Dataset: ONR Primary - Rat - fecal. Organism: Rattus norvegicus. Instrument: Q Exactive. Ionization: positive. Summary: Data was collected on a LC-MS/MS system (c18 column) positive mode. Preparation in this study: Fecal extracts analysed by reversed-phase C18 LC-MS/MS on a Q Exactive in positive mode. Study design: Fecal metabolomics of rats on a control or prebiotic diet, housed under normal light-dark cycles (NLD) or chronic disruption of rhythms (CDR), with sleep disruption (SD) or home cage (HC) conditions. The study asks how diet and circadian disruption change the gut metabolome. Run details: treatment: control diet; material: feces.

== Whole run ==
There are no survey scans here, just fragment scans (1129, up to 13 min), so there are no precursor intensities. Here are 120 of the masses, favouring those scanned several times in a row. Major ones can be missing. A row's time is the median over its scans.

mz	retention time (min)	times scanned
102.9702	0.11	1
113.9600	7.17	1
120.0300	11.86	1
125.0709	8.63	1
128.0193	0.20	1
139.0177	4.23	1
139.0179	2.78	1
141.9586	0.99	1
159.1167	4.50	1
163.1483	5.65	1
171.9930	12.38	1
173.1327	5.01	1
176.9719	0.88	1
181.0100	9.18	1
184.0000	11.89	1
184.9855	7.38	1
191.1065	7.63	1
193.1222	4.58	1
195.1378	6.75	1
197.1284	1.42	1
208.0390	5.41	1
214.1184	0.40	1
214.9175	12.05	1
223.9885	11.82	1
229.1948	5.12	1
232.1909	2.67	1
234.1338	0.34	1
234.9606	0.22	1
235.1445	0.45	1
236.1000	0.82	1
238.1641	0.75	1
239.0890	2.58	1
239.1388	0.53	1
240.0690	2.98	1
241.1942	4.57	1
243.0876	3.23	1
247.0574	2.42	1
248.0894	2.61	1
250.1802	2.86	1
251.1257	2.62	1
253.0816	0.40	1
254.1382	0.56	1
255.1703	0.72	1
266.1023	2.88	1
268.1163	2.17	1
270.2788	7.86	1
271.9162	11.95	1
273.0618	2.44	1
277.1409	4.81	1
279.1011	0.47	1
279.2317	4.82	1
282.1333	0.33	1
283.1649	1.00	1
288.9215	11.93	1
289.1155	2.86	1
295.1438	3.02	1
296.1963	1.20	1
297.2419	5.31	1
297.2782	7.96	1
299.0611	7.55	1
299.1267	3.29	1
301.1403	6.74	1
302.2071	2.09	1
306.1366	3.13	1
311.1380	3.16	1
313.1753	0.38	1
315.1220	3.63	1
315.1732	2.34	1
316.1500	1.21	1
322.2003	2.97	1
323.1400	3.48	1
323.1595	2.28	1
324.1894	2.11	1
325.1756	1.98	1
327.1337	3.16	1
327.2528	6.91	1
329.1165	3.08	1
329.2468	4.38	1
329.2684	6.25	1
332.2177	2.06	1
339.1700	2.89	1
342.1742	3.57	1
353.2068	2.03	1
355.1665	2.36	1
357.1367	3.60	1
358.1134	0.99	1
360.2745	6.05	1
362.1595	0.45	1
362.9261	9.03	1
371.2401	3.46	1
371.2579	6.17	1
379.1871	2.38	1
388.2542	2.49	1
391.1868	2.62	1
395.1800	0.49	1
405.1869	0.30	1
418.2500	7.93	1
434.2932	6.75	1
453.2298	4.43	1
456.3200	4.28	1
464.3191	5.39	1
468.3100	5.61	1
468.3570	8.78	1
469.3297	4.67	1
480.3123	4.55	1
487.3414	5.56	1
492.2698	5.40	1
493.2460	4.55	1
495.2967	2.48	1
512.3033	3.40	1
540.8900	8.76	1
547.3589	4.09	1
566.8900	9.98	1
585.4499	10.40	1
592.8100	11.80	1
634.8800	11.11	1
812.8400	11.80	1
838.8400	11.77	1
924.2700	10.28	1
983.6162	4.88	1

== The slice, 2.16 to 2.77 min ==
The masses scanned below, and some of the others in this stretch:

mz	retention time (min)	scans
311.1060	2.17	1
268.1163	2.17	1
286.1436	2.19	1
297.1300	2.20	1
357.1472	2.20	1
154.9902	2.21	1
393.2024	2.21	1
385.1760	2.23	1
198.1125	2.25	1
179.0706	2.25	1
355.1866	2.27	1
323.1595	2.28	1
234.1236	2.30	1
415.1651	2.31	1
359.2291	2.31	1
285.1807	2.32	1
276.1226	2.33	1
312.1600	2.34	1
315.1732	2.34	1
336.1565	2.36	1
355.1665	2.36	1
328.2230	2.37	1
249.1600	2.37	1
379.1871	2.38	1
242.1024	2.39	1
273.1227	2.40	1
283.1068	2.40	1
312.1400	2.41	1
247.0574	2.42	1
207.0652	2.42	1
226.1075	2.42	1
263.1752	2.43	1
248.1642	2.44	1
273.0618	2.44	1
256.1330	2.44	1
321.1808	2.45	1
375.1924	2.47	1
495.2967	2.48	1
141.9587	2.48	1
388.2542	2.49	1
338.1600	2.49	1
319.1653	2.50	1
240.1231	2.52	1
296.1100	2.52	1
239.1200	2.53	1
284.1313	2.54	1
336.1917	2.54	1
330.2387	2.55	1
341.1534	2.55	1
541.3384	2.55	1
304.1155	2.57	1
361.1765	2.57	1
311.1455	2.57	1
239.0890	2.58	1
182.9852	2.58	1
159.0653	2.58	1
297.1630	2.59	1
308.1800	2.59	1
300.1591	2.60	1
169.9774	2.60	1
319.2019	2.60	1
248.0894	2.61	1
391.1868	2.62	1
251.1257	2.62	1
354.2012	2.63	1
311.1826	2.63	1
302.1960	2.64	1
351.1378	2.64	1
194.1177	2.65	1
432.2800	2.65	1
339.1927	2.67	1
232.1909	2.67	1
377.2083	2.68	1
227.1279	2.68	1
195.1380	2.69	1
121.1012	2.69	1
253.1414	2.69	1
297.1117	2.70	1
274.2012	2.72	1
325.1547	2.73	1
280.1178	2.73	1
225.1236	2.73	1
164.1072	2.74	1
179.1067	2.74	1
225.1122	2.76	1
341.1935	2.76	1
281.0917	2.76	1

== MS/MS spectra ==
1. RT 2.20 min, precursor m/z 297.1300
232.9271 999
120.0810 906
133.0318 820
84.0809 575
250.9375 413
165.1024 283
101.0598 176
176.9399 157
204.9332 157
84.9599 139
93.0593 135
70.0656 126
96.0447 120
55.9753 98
By mass alone: 96.0447 C5H6NO+, 84.0809 C5H10N+, 70.0656 C4H8N+. Commonly read as 84.0809 (lysine or pipecolate immonium), though other structures fit. No formula scored well. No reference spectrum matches.

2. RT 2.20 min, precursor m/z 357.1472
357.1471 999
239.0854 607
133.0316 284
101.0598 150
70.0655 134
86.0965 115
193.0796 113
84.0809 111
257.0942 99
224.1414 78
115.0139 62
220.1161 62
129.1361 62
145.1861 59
By mass alone: 86.0965 C5H12N+, 84.0809 C5H10N+, 70.0655 C4H8N+. Commonly read as 86.0965 (leucine or isoleucine immonium), 84.0809 (lysine or pipecolate immonium), 70.0655 (proline immonium), though other structures fit. Candidate ion formulas, none certain: C16H25N2O5S+, score 0.15. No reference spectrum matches.

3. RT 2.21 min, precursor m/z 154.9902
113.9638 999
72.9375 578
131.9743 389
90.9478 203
Likely inorganic or metal-containing ion.

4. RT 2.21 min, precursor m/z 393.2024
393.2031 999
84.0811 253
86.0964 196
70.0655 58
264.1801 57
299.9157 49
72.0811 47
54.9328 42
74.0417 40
Best ion formula, uncertain: C20H29N2O6+. This ion alone may not settle the call.
Annotated peaks:
- m/z 70.0655 C4H8N+
- m/z 72.0811 C4H10N+
- m/z 84.0811 C5H10N+
- m/z 86.0964 C5H12N+
- m/z 393.2031 precursor

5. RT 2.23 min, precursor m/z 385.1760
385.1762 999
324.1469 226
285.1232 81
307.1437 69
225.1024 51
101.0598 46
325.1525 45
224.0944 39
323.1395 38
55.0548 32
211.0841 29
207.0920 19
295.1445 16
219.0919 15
Candidate ion formulas, none certain: C21H25N2O5+, score 0.85. If right, neutral C21H24N2O5, [M+H]+. Under C21H25N2O5+: peaks explained: 323.1395 C19H19N2O3+, 307.1437 C19H19N2O2+, 295.1445 C18H19N2O2+, 285.1232 C16H17N2O3+, 225.1024 C14H13N2O+, 219.0919 C15H11N2+, 207.0920 C14H11N2+, 101.0598 C5H9O2+, 55.0548 C4H7+. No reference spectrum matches.

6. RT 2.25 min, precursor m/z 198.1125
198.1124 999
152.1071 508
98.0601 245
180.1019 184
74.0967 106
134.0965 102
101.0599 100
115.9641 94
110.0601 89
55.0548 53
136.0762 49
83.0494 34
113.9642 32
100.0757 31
Composition C10H16NO3+; not identified further.
Annotated peaks:
- m/z 55.0548 C4H7+
- m/z 74.0967 C4H12N+
- m/z 83.0494 C5H7O+
- m/z 98.0601 C5H8NO+
- m/z 100.0757 C5H10NO+
- m/z 101.0599 C5H9O2+
- m/z 110.0601 C6H8NO+
- m/z 134.0965 C9H12N+
- m/z 136.0762 C8H10NO+
- m/z 152.1071 C9H14NO+
- m/z 180.1019 C10H14NO2+
- m/z 198.1124 precursor

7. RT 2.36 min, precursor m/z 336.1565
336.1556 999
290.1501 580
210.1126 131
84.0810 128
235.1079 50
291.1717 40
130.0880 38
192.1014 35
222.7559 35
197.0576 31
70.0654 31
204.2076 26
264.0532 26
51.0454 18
Best ion formula, uncertain: C16H22N3O5+.
Annotated peaks:
- m/z 70.0654 C4H8N+
- m/z 84.0810 C5H10N+
- m/z 192.1014 C11H14NO2+
- m/z 210.1126 C11H16NO3+
- m/z 235.1079 C12H15N2O3+
- m/z 290.1501 C15H20N3O3+
- m/z 336.1556 precursor

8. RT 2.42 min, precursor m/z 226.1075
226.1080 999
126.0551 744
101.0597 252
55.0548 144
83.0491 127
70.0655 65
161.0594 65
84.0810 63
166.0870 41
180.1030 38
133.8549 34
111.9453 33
Ion C11H16NO4+, likely [M+H]+ of C11H15NO4; structure open.
Chance of each structure for C11H15NO4 [M+H]+:
- 5-(3-hydroxy-2-methyl-4-oxo-1-pyridinyl)pentanoic acid, Cc1c(O)c(=O)ccn1CCCCC(=O)O (0.16)
- Cc1cc(O)cc(=O)n1CCCCC(=O)O (in silico) (0.06)
- not listed (0.78)
Annotated peaks:
- m/z 55.0548 C4H7+
- m/z 70.0655 C4H8N+
- m/z 83.0491 C5H7O+
- m/z 84.0810 C5H10N+
- m/z 101.0597 C5H9O2+
- m/z 126.0551 C6H8NO2+
- m/z 161.0594 C10H9O2+
- m/z 166.0870 C9H12NO2+
- m/z 180.1030 C10H14NO2+
- m/z 226.1080 precursor

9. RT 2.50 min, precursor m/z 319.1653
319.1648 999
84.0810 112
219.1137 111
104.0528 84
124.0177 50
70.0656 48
Ion C17H23N2O4+, likely [M+H]+ of C17H22N2O4; structure open. A better scan would help confirm this.
Annotated peaks:
- m/z 70.0656 C4H8N+
- m/z 84.0810 C5H10N+
- m/z 219.1137 C12H15N2O2+
- m/z 319.1648 precursor

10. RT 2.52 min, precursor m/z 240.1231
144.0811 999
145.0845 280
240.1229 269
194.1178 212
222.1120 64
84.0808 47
Ion C12H18NO4+, likely [M+H]+ of C12H17NO4; structure open.
Annotated peaks:
- m/z 84.0808 C5H10N+
- m/z 144.0811 C10H10N+
- m/z 194.1178 C11H16NO2+
- m/z 222.1120 C12H16NO3+
- m/z 240.1229 precursor

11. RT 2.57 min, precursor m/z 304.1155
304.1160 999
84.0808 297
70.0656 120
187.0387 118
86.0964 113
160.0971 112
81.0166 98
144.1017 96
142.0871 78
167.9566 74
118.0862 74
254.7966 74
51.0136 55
Best ion formula, uncertain: C14H19NNaO5+.
Annotated peaks:
- m/z 70.0656 C4H8N+
- m/z 84.0808 C5H10N+
- m/z 86.0964 C5H12N+
- m/z 118.0862 C5H12NO2+
- m/z 142.0871 C7H12NO2+
- m/z 144.1017 C7H14NO2+
- m/z 160.0971 C7H14NO3+
- m/z 187.0387 C11H7O3+
- m/z 304.1160 precursor

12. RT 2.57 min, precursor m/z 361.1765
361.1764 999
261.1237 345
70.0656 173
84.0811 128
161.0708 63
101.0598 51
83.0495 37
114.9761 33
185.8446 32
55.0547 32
By mass alone: 101.0598 C5H9O2+, 84.0811 C5H10N+, 83.0495 C5H7O+, 70.0656 C4H8N+, 55.0547 C4H7+. Commonly read as 84.0811 (lysine or pipecolate immonium), 70.0656 (proline immonium), though other structures fit. Candidate ion formulas, none certain: C19H25N2O5+, score 0.50. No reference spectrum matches.

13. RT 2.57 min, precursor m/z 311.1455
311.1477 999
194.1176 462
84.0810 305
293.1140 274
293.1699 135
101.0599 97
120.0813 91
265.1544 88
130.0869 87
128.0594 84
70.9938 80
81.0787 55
By mass alone: 130.0869 C6H12NO2+, 101.0599 C5H9O2+, 84.0810 C5H10N+. Commonly read as 84.0810 (lysine or pipecolate immonium), though other structures fit. No formula scored well. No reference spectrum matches.

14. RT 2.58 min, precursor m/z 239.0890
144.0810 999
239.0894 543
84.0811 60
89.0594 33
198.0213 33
Best ion formula, uncertain: C10H16NaO5+. This ion alone may not settle the call. Much of the strong signal is not assigned to this ion.

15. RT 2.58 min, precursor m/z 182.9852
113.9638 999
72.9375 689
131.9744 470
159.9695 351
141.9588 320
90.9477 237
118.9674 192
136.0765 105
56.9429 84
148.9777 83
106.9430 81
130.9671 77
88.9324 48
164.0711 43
Likely inorganic or metal-containing ion.

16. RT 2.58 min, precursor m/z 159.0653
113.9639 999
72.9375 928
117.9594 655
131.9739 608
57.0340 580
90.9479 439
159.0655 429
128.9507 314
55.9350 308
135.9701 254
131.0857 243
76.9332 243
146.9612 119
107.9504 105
Best ion formula, uncertain: C7H11O4+. A better scan would help confirm this. Much of the strong signal is not assigned to this ion.

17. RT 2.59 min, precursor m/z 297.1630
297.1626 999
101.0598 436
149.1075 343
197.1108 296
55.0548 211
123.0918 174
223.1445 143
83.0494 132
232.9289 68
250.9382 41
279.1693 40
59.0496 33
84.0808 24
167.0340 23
By mass alone: 149.1075 C9H13N2+, 123.0918 C7H11N2+, 101.0598 C5H9O2+, 84.0808 C5H10N+, 83.0494 C5H7O+, 59.0496 C3H7O+, 55.0548 C4H7+. Candidate ion formulas, none certain: C15H25N2O2S+, score 0.46. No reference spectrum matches.

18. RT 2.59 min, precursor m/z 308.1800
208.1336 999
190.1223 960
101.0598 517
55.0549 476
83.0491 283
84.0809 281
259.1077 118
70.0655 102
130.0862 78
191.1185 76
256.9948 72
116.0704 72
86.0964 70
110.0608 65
By mass alone: 116.0704 C5H10NO2+, 110.0608 C6H8NO+, 86.0964 C5H12N+, 84.0809 C5H10N+, 70.0655 C4H8N+, 55.0549 C4H7+. Commonly read as 84.0809 (lysine or pipecolate immonium), though other structures fit. No formula scored well. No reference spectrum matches.

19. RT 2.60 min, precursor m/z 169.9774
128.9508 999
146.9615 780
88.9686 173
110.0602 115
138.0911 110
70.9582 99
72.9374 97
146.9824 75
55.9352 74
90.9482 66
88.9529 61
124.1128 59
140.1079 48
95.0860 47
Likely iron adduct ion: FeC4H6N2O2+.

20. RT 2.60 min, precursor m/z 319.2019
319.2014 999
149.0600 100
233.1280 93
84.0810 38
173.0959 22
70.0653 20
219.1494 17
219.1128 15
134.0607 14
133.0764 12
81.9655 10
Best ion formula, uncertain: C18H27N2O3+. A better scan would help confirm this.
Annotated peaks:
- m/z 70.0653 C4H8N+
- m/z 84.0810 C5H10N+
- m/z 133.0764 C8H9N2+
- m/z 134.0607 C8H8NO+
- m/z 149.0600 C9H9O2+
- m/z 173.0959 C12H13O+
- m/z 219.1128 C12H15N2O2+
- m/z 219.1494 C13H19N2O+
- m/z 233.1280 C13H17N2O2+
- m/z 319.2014 precursor

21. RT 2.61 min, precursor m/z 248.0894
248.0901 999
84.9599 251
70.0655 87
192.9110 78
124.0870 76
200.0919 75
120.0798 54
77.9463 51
Composition C11H15NNaO4+; not identified further. This ion alone may not settle the call.

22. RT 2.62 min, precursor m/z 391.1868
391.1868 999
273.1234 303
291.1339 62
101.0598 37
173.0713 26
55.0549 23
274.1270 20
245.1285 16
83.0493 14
Candidate ion formulas, none certain: C20H27N2O6+, score 0.53. Under C20H27N2O6+: fragments: 291.1339 C15H19N2O4+, 273.1234 C15H17N2O3+, 245.1285 C14H17N2O2+, 173.0713 C10H9N2O+, 101.0598 C5H9O2+, 83.0493 C5H7O+, 55.0549 C4H7+. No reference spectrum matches.

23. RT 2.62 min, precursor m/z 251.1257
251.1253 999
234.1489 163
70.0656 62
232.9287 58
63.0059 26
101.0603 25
By mass alone: 101.0603 C5H9O2+, 70.0656 C4H8N+. Commonly read as 70.0656 (proline immonium), though other structures fit. No formula scored well. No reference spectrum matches.

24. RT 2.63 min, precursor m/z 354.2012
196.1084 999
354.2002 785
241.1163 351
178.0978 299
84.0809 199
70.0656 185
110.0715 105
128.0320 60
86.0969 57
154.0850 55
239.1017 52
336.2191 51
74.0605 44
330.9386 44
Ion C15H29N3NaO5+, likely [M+Na]+ of C15H29N3O5; structure open. A better scan would help confirm this.
Annotated peaks:
- m/z 70.0656 C4H8N+
- m/z 74.0605 C3H8NO+
- m/z 84.0809 C5H10N+
- m/z 86.0969 C5H12N+
- m/z 110.0715 C5H8N3+
- m/z 128.0320 C3H7NNaO3+
- m/z 154.0850 C6H13NNaO2+
- m/z 178.0978 C9H12N3O+
- m/z 196.1084 C9H14N3O2+
- m/z 239.1017 C9H16N2NaO4+
- m/z 241.1163 C9H18N2NaO4+
- m/z 354.2002 precursor

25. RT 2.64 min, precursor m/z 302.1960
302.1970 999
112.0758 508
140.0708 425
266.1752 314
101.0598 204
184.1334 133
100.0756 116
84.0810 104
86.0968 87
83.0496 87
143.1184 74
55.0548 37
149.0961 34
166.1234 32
Ion C15H28NO5+, likely [M+H]+ of C15H27NO5; structure open.
Annotated peaks:
- m/z 55.0548 C4H7+
- m/z 83.0496 C5H7O+
- m/z 84.0810 C5H10N+
- m/z 86.0968 C5H12N+
- m/z 100.0756 C5H10NO+
- m/z 101.0598 C5H9O2+
- m/z 112.0758 C6H10NO+
- m/z 140.0708 C7H10NO2+
- m/z 149.0961 C10H13O+
- m/z 166.1234 C10H16NO+
- m/z 184.1334 C10H18NO2+
- m/z 266.1752 C15H24NO3+
- m/z 302.1970 precursor

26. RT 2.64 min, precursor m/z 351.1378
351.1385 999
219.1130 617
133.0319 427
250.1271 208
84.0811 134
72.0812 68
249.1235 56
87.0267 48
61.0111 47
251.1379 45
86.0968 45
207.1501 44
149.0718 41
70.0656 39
By mass alone: 86.0968 C5H12N+, 84.0811 C5H10N+, 72.0812 C4H10N+, 70.0656 C4H8N+. Commonly read as 84.0811 (lysine or pipecolate immonium), though other structures fit. Candidate ion formulas, none certain: C17H23N2O4S+, score 0.46. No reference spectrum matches.

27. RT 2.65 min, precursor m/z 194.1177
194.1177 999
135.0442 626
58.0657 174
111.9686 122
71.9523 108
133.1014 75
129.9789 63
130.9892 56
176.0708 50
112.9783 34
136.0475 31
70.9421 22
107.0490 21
Ion C11H16NO2+, likely [M]+ of C11H16NO2; structure open.
Chance of each structure for C11H16NO2 [M]+:
- (4-carboxyphenyl)methyl-trimethylazanium, C[N+](C)(C)Cc1ccc(C(=O)O)cc1 (0.48)
- (3-carboxyphenyl)methyl-trimethylazanium, C[N+](C)(C)Cc1cccc(C(=O)O)c1 (0.03)
- not listed (0.49)
Annotated peaks:
- m/z 58.0657 C3H8N+
- m/z 133.1014 C10H13+
- m/z 135.0442 C8H7O2+
- m/z 194.1177 precursor

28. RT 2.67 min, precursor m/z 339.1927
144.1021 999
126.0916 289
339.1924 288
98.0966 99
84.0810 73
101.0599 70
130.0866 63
Best ion formula, uncertain: C17H27N2O5+. A better scan would help confirm this.
Annotated peaks:
- m/z 84.0810 C5H10N+
- m/z 98.0966 C6H12N+
- m/z 101.0599 C5H9O2+
- m/z 126.0916 C7H12NO+
- m/z 130.0866 C6H12NO2+
- m/z 144.1021 C7H14NO2+
- m/z 339.1924 precursor

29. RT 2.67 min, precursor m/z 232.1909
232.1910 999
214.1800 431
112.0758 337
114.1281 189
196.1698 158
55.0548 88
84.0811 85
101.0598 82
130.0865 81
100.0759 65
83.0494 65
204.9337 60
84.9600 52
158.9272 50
Ion C12H26NO3+, likely [M+H]+ of C12H25NO3; structure open.
Annotated peaks:
- m/z 55.0548 C4H7+
- m/z 83.0494 C5H7O+
- m/z 84.0811 C5H10N+
- m/z 100.0759 C5H10NO+
- m/z 101.0598 C5H9O2+
- m/z 112.0758 C6H10NO+
- m/z 114.1281 C7H16N+
- m/z 130.0865 C6H12NO2+
- m/z 196.1698 C12H22NO+
- m/z 214.1800 C12H24NO2+
- m/z 232.1910 precursor

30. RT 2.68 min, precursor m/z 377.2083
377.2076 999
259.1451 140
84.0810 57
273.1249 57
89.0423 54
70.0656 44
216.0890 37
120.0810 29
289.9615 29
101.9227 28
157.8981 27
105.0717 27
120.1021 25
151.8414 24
By mass alone: 120.1021 C5H14NO2+, 120.0810 C8H10N+, 84.0810 C5H10N+, 70.0656 C4H8N+. Commonly read as 120.0810 (phenylalanine immonium), 84.0810 (lysine or pipecolate immonium), 70.0656 (proline immonium), though other structures fit. No formula scored well. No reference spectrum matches.

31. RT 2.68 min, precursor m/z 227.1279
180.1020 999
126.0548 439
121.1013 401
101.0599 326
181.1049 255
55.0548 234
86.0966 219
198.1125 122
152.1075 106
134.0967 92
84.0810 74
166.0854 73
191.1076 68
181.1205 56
By mass alone: 152.1075 C9H14NO+, 134.0967 C9H12N+, 121.1013 C9H13+, 101.0599 C5H9O2+, 86.0966 C5H12N+, 84.0810 C5H10N+, 55.0548 C4H7+. Commonly read as 86.0966 (leucine or isoleucine immonium), though other structures fit. No formula scored well. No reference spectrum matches.

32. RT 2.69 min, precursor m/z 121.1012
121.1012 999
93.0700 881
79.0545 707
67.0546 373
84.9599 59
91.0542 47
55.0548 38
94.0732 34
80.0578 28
Composition C9H13+; not identified further.
Annotated peaks:
- m/z 55.0548 C4H7+
- m/z 67.0546 C5H7+
- m/z 79.0545 C6H7+
- m/z 91.0542 C7H7+
- m/z 93.0700 C7H9+
- m/z 121.1012 precursor

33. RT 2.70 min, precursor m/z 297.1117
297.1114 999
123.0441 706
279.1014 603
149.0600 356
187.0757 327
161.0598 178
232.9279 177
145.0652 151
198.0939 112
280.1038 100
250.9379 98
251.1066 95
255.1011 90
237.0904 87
Composition C18H17O4+; not identified further.
Annotated peaks:
- m/z 123.0441 C7H7O2+
- m/z 145.0652 C10H9O+
- m/z 149.0600 C9H9O2+
- m/z 161.0598 C10H9O2+
- m/z 187.0757 C12H11O2+
- m/z 237.0904 C16H13O2+
- m/z 251.1066 C17H15O2+
- m/z 255.1011 C16H15O3+
- m/z 279.1014 C18H15O3+
- m/z 297.1114 precursor

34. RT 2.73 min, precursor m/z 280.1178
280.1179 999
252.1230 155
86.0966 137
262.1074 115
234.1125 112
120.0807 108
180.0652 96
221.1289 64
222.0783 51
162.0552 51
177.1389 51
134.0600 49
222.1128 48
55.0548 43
Composition C14H18NO5+; not identified further.
Annotated peaks:
- m/z 55.0548 C4H7+
- m/z 86.0966 C5H12N+
- m/z 120.0807 C8H10N+
- m/z 134.0600 C8H8NO+
- m/z 162.0552 C9H8NO2+
- m/z 180.0652 C9H10NO3+
- m/z 222.1128 C12H16NO3+
- m/z 234.1125 C13H16NO3+
- m/z 252.1230 C13H18NO4+
- m/z 262.1074 C14H16NO4+
- m/z 280.1179 precursor

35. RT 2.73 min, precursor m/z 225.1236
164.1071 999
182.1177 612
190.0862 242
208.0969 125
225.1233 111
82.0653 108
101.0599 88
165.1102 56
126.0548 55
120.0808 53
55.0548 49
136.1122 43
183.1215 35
Ion C11H17N2O3+, likely [M+H]+ of C11H16N2O3; structure open.
Annotated peaks:
- m/z 55.0548 C4H7+
- m/z 82.0653 C5H8N+
- m/z 101.0599 C5H9O2+
- m/z 120.0808 C8H10N+
- m/z 126.0548 C6H8NO2+
- m/z 136.1122 C9H14N+
- m/z 164.1071 C10H14NO+
- m/z 182.1177 C10H16NO2+
- m/z 190.0862 C11H12NO2+
- m/z 208.0969 C11H14NO3+
- m/z 225.1233 precursor

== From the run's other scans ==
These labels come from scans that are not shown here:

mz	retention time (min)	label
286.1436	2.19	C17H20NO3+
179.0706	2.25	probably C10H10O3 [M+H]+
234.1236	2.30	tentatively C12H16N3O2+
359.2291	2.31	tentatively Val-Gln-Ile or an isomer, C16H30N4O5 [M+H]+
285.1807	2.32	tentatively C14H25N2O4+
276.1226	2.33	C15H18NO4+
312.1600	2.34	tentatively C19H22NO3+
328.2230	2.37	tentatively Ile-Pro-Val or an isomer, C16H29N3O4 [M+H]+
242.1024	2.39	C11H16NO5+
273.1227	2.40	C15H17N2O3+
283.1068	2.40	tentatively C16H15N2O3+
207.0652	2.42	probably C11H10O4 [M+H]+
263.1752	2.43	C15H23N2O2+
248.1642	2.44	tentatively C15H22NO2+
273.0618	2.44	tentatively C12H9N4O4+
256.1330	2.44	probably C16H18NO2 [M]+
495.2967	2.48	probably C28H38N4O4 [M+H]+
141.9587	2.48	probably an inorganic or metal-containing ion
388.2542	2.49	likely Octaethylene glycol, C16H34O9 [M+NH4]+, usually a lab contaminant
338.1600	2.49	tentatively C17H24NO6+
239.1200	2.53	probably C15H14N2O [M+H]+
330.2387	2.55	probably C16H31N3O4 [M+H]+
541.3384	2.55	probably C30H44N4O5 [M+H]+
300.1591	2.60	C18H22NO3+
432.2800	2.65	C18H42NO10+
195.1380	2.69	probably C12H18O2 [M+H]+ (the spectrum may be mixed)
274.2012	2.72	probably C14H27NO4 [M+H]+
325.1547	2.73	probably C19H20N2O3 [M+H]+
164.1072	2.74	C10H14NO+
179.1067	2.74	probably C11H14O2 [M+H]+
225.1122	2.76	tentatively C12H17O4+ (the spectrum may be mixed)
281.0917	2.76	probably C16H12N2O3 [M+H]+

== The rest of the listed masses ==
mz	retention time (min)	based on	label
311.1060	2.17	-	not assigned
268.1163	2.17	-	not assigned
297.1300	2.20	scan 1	not assigned
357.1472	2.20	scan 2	not assigned
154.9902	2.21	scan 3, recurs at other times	probably an inorganic or metal-containing ion (perhaps background, or a peak's tail)
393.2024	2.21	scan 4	tentatively C20H29N2O6+
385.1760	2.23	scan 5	not assigned
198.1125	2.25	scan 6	C10H16NO3+
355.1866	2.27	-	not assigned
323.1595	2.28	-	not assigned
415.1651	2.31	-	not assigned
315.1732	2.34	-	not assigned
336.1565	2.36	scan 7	tentatively C16H22N3O5+
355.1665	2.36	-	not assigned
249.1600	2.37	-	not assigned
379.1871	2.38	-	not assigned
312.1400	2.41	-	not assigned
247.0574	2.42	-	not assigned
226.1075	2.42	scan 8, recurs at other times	probably C11H15NO4 [M+H]+ (perhaps background, or a peak's tail)
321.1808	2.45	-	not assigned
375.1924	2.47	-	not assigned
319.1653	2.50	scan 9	probably C17H22N2O4 [M+H]+
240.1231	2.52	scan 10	probably C12H17NO4 [M+H]+
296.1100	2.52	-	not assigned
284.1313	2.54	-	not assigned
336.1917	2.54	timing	probably [M+NH4]+ of the molecule that gives 319.1653 (C17H22N2O4)
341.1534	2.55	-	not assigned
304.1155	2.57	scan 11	tentatively C14H19NNaO5+
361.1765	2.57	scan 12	not assigned
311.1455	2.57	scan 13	not assigned
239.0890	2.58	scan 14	tentatively C10H16NaO5+ (the spectrum may be mixed)
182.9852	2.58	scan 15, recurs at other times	probably an inorganic or metal-containing ion (perhaps background, or a peak's tail)
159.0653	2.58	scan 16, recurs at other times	tentatively C7H11O4+ (the spectrum may be mixed) (perhaps background, or a peak's tail)
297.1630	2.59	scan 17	not assigned
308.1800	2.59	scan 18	not assigned
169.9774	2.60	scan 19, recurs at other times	probably an iron adduct ion (perhaps background, or a peak's tail)
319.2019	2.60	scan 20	tentatively C18H27N2O3+
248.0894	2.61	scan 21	probably C11H15NNaO4+
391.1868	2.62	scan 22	not assigned
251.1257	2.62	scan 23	not assigned
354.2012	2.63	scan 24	probably C15H29N3O5 [M+Na]+
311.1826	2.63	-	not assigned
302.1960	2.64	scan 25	probably C15H27NO5 [M+H]+
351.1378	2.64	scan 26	not assigned
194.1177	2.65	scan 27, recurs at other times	probably C11H16NO2 [M]+ (perhaps background, or a peak's tail)
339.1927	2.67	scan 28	tentatively C17H27N2O5+
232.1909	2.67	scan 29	probably C12H25NO3 [M+H]+
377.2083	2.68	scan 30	not assigned
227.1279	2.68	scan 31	not assigned
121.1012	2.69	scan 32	C9H13+
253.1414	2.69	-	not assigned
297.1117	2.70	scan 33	C18H17O4+
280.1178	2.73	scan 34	C14H18NO5+
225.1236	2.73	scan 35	probably C11H16N2O3 [M+H]+
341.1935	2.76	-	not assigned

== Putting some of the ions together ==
- At 2.50 min, 2 masses probably come from one molecule, C17H22N2O4: 319.1653 [M+H]+ and 336.1917 [M+NH4]+.